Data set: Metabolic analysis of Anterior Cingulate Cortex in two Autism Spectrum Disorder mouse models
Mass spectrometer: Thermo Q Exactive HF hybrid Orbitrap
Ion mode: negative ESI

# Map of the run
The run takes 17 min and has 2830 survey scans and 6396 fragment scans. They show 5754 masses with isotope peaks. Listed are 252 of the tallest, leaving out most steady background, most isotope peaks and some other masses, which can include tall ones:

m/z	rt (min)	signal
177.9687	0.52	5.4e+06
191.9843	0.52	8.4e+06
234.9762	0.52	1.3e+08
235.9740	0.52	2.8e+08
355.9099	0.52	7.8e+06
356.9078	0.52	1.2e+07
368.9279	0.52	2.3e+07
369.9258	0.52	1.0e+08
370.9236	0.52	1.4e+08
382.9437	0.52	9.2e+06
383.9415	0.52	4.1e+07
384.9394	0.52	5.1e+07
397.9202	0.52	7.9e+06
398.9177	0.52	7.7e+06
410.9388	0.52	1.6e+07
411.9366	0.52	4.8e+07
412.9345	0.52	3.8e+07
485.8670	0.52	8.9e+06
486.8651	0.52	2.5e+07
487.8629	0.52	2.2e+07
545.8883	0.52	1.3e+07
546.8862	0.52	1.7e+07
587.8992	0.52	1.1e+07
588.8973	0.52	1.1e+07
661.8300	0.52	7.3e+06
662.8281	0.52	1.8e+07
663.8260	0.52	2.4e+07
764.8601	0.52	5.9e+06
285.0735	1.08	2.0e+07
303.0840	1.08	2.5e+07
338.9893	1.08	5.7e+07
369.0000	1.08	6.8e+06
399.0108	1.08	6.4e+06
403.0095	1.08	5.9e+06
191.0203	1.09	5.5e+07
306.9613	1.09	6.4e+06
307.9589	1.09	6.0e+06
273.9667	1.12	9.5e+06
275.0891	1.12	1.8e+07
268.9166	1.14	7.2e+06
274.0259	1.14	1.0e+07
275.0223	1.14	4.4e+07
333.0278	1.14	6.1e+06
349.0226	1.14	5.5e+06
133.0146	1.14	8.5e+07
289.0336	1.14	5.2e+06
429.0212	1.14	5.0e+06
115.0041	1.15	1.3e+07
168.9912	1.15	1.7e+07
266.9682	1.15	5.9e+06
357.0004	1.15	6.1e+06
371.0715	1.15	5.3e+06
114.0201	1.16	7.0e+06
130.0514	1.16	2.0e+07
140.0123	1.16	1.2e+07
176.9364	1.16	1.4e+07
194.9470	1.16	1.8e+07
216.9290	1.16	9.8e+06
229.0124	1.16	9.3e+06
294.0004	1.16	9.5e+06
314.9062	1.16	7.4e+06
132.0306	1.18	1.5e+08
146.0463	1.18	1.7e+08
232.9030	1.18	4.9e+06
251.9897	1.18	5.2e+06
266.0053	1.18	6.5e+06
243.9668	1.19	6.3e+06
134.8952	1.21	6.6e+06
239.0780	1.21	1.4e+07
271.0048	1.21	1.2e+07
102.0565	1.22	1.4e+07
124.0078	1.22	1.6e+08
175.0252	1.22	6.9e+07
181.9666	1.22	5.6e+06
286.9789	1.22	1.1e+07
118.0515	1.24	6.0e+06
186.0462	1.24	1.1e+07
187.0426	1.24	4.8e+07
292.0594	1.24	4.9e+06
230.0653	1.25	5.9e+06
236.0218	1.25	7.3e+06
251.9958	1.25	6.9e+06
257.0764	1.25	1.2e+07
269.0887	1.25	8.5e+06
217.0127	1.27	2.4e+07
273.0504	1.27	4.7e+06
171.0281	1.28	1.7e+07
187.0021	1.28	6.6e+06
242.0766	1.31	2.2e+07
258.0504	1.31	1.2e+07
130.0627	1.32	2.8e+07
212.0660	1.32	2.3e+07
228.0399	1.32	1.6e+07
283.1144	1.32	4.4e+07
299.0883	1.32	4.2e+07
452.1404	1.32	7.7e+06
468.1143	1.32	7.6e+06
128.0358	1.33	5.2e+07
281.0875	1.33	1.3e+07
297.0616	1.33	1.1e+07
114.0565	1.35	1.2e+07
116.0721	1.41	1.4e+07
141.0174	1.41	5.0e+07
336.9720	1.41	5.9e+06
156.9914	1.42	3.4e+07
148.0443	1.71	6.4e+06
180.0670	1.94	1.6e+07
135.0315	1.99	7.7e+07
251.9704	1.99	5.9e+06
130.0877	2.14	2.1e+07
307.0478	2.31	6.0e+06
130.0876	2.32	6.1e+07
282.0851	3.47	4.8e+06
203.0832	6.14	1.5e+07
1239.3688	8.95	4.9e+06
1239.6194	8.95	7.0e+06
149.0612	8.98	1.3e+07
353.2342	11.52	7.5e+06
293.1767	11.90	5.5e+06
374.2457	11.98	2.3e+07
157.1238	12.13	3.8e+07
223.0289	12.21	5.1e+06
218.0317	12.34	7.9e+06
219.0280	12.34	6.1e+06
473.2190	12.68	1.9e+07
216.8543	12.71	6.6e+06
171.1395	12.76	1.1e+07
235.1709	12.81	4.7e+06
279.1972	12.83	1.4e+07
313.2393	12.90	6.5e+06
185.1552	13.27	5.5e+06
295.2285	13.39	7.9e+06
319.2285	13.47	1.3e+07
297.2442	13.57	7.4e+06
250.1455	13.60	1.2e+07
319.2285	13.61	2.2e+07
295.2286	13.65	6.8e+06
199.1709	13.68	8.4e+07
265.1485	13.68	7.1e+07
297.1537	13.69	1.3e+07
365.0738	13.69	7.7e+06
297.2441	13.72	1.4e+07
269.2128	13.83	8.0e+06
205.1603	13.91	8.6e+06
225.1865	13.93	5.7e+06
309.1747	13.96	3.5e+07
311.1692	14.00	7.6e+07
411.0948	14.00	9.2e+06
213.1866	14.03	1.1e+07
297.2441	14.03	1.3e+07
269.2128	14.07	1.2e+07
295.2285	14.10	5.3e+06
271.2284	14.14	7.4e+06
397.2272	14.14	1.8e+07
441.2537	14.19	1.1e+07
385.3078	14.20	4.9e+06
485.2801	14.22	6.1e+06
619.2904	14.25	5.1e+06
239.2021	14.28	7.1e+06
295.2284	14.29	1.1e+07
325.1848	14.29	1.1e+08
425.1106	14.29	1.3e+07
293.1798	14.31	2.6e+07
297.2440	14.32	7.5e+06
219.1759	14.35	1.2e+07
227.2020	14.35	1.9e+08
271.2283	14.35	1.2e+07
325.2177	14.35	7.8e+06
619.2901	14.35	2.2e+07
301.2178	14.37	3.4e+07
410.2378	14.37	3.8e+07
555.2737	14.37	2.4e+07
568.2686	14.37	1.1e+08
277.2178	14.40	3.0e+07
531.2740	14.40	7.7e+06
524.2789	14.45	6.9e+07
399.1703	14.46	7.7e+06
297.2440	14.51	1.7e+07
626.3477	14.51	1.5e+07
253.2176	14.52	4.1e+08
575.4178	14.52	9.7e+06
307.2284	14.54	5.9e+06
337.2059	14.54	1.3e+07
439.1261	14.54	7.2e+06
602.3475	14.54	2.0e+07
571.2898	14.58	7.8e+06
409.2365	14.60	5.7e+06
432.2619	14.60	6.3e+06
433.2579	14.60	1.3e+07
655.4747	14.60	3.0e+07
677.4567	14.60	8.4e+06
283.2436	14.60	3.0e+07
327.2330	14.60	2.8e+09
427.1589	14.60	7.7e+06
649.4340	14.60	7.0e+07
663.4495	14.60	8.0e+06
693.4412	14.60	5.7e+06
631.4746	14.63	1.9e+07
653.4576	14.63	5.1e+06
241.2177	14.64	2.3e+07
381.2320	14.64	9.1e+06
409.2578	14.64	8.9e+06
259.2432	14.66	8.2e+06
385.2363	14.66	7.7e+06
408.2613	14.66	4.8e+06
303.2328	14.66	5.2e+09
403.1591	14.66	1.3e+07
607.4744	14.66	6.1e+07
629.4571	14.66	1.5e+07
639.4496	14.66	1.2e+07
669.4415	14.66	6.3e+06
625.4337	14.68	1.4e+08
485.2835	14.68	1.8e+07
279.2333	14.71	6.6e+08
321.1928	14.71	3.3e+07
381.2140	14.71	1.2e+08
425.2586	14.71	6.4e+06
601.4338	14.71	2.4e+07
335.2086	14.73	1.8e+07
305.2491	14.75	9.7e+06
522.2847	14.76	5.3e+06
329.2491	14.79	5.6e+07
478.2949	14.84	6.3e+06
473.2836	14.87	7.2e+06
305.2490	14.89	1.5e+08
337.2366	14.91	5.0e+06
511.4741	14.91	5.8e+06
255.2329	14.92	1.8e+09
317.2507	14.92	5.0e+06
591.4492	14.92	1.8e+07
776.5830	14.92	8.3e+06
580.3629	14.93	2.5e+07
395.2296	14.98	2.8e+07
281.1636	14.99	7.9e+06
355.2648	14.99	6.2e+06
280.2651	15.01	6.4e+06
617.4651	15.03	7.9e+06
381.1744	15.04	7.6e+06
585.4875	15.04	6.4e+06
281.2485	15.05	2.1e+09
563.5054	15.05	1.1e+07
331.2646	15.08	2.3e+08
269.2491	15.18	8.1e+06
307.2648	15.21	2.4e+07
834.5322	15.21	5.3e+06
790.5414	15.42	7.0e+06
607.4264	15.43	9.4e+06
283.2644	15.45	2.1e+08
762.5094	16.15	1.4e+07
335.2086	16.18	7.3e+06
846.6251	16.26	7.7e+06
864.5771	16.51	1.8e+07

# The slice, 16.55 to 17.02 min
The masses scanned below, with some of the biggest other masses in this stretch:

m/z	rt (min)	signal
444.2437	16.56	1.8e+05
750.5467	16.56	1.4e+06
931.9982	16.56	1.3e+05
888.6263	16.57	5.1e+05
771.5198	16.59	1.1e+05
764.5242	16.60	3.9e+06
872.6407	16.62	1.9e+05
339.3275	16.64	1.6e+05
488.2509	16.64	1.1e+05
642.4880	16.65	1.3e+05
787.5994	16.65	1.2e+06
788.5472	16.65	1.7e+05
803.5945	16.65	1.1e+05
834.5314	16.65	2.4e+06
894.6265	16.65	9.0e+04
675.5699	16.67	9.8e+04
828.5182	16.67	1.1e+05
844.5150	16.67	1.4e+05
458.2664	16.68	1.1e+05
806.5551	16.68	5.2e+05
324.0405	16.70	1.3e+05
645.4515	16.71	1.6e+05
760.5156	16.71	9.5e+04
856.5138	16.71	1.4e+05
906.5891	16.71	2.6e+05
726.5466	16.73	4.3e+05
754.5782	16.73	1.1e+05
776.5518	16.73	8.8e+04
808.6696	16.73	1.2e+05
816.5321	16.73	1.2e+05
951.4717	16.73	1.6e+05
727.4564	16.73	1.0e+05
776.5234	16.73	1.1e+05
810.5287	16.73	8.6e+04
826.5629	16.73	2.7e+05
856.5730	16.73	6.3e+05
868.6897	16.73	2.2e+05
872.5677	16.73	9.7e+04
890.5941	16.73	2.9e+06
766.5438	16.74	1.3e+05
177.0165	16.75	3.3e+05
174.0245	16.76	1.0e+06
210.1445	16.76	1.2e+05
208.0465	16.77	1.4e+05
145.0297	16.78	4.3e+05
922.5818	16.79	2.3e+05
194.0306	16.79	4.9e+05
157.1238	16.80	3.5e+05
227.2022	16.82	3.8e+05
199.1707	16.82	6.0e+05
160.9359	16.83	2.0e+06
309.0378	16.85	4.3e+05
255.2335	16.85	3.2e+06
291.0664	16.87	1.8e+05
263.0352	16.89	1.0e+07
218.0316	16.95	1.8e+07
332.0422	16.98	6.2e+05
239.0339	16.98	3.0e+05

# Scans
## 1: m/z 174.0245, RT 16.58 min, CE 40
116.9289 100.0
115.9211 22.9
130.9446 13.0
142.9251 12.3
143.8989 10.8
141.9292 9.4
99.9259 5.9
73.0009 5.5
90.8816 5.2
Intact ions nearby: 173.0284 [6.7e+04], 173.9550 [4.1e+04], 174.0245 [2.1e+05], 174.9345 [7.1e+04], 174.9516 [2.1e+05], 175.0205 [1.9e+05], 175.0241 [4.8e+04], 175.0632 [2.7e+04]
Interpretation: Likely inorganic or metal-containing ion. (p = 0.80)

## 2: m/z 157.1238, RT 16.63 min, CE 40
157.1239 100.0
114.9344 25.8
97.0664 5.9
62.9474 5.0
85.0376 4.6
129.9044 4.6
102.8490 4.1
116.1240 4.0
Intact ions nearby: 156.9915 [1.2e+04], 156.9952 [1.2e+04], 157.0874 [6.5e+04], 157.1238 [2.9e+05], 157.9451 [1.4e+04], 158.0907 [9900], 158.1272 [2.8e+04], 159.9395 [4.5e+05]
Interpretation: The ion is C9H17O2-.

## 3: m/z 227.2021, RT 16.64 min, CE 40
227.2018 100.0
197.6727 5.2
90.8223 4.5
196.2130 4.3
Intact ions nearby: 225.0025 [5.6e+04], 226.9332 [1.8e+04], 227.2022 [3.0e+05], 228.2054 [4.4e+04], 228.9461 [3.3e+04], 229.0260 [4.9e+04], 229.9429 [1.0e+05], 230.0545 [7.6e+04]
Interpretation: Best ion formula, uncertain: C14H27O2-. This scan alone may not settle the call.

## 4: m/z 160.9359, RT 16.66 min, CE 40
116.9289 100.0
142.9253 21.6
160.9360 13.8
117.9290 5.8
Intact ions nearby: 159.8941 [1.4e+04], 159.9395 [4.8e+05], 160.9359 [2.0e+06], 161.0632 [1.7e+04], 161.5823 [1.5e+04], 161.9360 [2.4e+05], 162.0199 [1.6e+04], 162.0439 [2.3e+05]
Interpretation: Likely inorganic or metal-containing ion. (p = 0.80)

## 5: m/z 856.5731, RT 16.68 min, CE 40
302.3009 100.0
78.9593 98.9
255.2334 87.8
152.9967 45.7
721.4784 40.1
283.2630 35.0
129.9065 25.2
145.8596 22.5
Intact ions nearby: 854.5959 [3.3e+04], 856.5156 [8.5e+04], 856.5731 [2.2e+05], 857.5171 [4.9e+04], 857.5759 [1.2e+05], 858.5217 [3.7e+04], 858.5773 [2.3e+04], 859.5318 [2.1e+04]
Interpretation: Best ion formula, uncertain: C46H83NO11P-. This scan alone may not settle the call. (p = 0.75).
Fragment ions:
- 255.2334 C16H31O2-
- 152.9967 C3H6O5P-
- 78.9593 O3P-

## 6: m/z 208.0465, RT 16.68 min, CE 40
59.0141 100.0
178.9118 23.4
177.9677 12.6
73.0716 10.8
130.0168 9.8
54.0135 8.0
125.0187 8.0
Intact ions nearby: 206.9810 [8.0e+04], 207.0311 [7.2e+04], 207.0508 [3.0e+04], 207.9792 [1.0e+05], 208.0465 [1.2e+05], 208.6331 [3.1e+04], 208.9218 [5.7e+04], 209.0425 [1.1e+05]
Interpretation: Tentative formulas, best first: C6H10NO7-, score 0.30. The spectrum may be mixed.

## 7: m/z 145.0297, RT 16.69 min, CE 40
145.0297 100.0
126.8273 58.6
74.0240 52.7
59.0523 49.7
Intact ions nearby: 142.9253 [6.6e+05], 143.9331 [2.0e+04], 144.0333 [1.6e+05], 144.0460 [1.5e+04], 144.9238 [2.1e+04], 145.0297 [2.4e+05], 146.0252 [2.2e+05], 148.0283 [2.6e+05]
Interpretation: The ion is C9H5O2-. Much of the strong signal is not assigned to this ion.

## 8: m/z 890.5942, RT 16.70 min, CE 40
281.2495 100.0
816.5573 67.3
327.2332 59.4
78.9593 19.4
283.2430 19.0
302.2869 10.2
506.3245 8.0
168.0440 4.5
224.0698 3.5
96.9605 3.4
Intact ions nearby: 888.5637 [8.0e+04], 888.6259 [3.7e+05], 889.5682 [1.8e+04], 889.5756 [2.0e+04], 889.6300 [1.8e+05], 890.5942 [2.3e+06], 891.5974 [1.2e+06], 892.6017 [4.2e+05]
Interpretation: The fragments point to phosphatidylcholine: PC 18:1_22:6, C48H82NO8P, [M+CH3COO]-.
Fragment ions:
- 816.5573 C47H79NO8P- (loss of C3H6O2)
- 327.2332 C22H31O2-
- 302.2869 C21H36N-
- 283.2430 C21H31-
- 281.2495 C18H33O2-
- 168.0440 C4H11NO4P-
- 78.9593 O3P-

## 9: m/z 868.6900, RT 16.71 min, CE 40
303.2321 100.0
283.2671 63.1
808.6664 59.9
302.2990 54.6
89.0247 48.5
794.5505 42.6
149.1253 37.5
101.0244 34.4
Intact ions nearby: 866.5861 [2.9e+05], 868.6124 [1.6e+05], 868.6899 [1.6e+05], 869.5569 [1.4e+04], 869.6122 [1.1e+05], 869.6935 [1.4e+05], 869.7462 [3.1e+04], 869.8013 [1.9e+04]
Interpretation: Best ion formula, uncertain: C50H94NO10-.

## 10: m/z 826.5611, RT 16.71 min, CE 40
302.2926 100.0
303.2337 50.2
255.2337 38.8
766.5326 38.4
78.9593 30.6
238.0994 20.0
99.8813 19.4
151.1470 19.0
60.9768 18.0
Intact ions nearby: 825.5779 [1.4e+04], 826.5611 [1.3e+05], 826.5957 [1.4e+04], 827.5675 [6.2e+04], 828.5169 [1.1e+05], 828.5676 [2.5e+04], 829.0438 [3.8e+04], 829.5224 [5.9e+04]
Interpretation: Best ion formula, uncertain: C45H81NO10P-.

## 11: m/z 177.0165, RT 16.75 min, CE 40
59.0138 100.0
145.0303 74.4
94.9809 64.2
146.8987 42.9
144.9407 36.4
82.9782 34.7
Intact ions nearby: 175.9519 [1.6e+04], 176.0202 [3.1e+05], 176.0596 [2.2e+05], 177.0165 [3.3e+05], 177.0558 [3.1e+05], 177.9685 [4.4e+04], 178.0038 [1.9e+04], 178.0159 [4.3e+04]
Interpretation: Likely inorganic or metal-containing ion. This scan alone may not settle the call. (p = 0.78) The spectrum may be mixed.

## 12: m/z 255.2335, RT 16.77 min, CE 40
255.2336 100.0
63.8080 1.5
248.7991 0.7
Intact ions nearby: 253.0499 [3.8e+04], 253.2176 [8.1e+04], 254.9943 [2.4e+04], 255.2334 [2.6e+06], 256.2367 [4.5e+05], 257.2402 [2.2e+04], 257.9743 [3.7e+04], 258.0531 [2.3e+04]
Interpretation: Best ion formula, uncertain: C16H31O2-. This scan alone may not settle the call.

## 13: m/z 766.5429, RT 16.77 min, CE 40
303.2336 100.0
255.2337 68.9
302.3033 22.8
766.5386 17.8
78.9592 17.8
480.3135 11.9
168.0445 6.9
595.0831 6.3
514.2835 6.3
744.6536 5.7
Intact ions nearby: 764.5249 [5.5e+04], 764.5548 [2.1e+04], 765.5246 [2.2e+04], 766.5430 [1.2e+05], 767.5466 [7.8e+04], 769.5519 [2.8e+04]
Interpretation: Likely formula C43H78NO8P ([M-H]-, ion C43H77NO8P-). (p = 0.97).
Fragment ions:
- 766.5386 C43H77NO8P- (precursor)
- 303.2336 C20H31O2-
- 255.2337 C16H31O2-
- 168.0445 C4H11NO4P-
- 78.9592 O3P-
Ranked candidates for C43H78NO8P [M-H]-:
- CCCCCC=CCC=CCC=CCC=CCCCC(=O)OC(COC(=O)CCCCCCCCCCCCCCC)COP(=O)(O)OCCN(C)C 17%
- CCC=CCC=CCC=CCC=CCCCCCCC(=O)OCC(COP(=O)(O)OCCN(C)C)OC(=O)CCCCCCCCCCCCCCC 6%
- something else 77%

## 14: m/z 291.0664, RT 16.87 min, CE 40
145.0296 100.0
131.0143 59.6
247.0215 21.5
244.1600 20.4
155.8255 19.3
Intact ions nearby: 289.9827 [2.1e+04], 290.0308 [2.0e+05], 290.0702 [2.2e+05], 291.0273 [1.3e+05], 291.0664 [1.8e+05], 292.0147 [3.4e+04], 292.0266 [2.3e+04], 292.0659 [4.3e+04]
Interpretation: Best ion formula, uncertain: C18H11O4-. This scan alone may not settle the call. (p = 0.84).
Fragment ions:
- 145.0296 C9H5O2-

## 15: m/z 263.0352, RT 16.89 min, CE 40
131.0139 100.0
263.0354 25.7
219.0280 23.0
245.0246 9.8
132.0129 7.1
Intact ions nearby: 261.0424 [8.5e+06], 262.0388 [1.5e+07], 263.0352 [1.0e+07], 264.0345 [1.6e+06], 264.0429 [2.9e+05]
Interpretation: The ion at 131.0139 would be the monomer if this is a proton-bound dimer. Tentative formulas, best first: C8H11N2O6S-, score 0.89. The first would be C8H12N2O6S as [M-H]-. Assuming C8H11N2O6S-: assigned product ions: 245.0246 C8H9N2O5S-, 132.0129 C4H6NO2S-.

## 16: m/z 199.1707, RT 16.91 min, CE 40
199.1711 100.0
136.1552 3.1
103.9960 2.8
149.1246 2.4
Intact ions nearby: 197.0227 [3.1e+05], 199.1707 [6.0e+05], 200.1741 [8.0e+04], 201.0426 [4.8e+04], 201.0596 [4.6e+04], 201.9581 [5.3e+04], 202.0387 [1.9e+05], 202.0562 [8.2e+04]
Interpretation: The ion is C12H23O2-.

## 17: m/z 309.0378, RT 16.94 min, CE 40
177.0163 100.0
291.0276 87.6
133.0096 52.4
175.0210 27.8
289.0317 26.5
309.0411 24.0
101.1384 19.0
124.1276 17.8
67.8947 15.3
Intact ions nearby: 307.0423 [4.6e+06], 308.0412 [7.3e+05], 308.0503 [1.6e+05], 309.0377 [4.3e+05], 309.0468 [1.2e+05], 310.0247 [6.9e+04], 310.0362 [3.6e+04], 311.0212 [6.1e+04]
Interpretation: Mass differences fit H2O to 291.0276, HF to 289.0317.

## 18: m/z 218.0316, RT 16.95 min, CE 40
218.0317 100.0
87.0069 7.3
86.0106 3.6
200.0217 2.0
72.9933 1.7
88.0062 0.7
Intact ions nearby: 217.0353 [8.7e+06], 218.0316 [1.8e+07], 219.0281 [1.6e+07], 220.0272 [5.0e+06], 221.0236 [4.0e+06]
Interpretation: Mass differences fit H2O to 200.0217.

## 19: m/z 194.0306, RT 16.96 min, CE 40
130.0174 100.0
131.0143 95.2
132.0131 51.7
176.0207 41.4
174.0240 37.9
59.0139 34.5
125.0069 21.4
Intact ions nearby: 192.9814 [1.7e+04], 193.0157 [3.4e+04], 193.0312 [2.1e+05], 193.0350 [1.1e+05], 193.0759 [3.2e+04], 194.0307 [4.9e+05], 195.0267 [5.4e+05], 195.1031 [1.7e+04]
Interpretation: Mass differences fit H2O to 176.0207, HF to 174.0240.

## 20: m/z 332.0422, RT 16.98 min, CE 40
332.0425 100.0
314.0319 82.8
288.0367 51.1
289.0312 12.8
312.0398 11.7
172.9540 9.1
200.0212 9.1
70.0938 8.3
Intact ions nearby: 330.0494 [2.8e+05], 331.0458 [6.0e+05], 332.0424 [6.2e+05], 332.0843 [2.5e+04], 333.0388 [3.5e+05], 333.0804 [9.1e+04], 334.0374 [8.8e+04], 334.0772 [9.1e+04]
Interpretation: Mass differences fit H2O to 314.0319. Tentative formulas, best first: C13H10ClF3N3O2-, score 0.10.

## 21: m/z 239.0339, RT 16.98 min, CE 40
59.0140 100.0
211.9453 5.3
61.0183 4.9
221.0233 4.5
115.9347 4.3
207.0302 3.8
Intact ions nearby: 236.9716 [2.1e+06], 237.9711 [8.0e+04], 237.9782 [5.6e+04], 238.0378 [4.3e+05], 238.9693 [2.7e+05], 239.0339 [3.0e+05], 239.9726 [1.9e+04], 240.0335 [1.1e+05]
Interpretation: Tentative formulas, best first: C7H12O7P-, score 0.37. The spectrum may be mixed.

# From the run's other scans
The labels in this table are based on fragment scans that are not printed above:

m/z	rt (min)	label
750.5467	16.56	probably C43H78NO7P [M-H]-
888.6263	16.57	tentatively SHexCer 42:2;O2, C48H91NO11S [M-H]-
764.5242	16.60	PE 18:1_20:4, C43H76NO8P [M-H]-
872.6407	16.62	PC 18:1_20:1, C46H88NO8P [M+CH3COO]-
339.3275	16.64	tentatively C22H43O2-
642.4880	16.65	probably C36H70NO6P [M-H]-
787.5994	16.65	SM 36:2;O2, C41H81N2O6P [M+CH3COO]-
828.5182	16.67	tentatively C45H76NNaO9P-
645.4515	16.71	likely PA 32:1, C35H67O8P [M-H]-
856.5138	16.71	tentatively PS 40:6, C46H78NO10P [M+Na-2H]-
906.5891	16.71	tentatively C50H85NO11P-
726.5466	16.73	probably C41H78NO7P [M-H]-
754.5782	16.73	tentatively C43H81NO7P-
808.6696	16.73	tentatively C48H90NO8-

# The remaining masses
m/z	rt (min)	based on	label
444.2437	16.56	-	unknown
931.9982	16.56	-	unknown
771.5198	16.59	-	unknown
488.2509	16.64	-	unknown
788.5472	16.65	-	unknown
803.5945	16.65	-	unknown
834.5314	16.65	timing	probably [M-H]- of the molecule that gives 856.5138 (tentatively PS 40:6)
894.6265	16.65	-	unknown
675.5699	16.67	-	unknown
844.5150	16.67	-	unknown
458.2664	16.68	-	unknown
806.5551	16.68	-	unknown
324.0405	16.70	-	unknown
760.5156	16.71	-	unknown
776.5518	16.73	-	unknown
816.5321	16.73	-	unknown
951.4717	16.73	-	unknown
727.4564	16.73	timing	probably [M-H+CH3COONa]- of the molecule that gives 645.4515 (likely PA 32:1)
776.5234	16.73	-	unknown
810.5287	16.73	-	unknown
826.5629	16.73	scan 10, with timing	probably [M+CH3COO]- of the molecule that gives 766.5438 (C43H78NO8P)
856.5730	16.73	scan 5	tentatively C46H83NO11P-
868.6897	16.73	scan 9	tentatively C50H94NO10-
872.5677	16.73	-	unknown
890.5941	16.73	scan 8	PC 18:1_22:6, C48H82NO8P [M+CH3COO]-
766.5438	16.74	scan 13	probably C43H78NO8P [M-H]-
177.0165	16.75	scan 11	probably an inorganic or metal-containing ion
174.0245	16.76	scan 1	probably an inorganic or metal-containing ion
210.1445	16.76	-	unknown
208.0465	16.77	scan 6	unknown
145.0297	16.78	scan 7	probably C9H5O2- (the spectrum may be mixed)
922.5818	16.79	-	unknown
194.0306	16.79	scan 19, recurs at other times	unknown (perhaps background, or a peak's tail)
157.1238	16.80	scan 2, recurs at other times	probably C9H17O2- (perhaps background, or a peak's tail)
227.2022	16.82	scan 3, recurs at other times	tentatively C14H27O2- (perhaps background, or a peak's tail)
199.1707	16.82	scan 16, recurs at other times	probably C12H23O2- (perhaps background, or a peak's tail)
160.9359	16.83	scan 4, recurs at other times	probably an inorganic or metal-containing ion (perhaps background, or a peak's tail)
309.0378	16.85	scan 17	unknown
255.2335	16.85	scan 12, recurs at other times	tentatively C16H31O2- (perhaps background, or a peak's tail)
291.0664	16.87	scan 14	tentatively C18H11O4-
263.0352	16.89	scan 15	unknown
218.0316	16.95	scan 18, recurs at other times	unknown (perhaps background, or a peak's tail)
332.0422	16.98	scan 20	unknown
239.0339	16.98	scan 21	unknown

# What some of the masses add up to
- At 16.71 min, 2 masses probably come from one molecule, likely PA 32:1 (C35H67O8P): 645.4515 [M-H]- and 727.4564 [M-H+CH3COONa]-.
- At 16.71 min, 2 masses probably come from one molecule, tentatively PS 40:6 (C46H78NO10P): 856.5138 [M+Na-2H]- and 834.5314 [M-H]-.
- At 16.74 min, 2 masses probably come from one molecule, C43H78NO8P: 766.5438 [M-H]- and 826.5629 [M+CH3COO]-.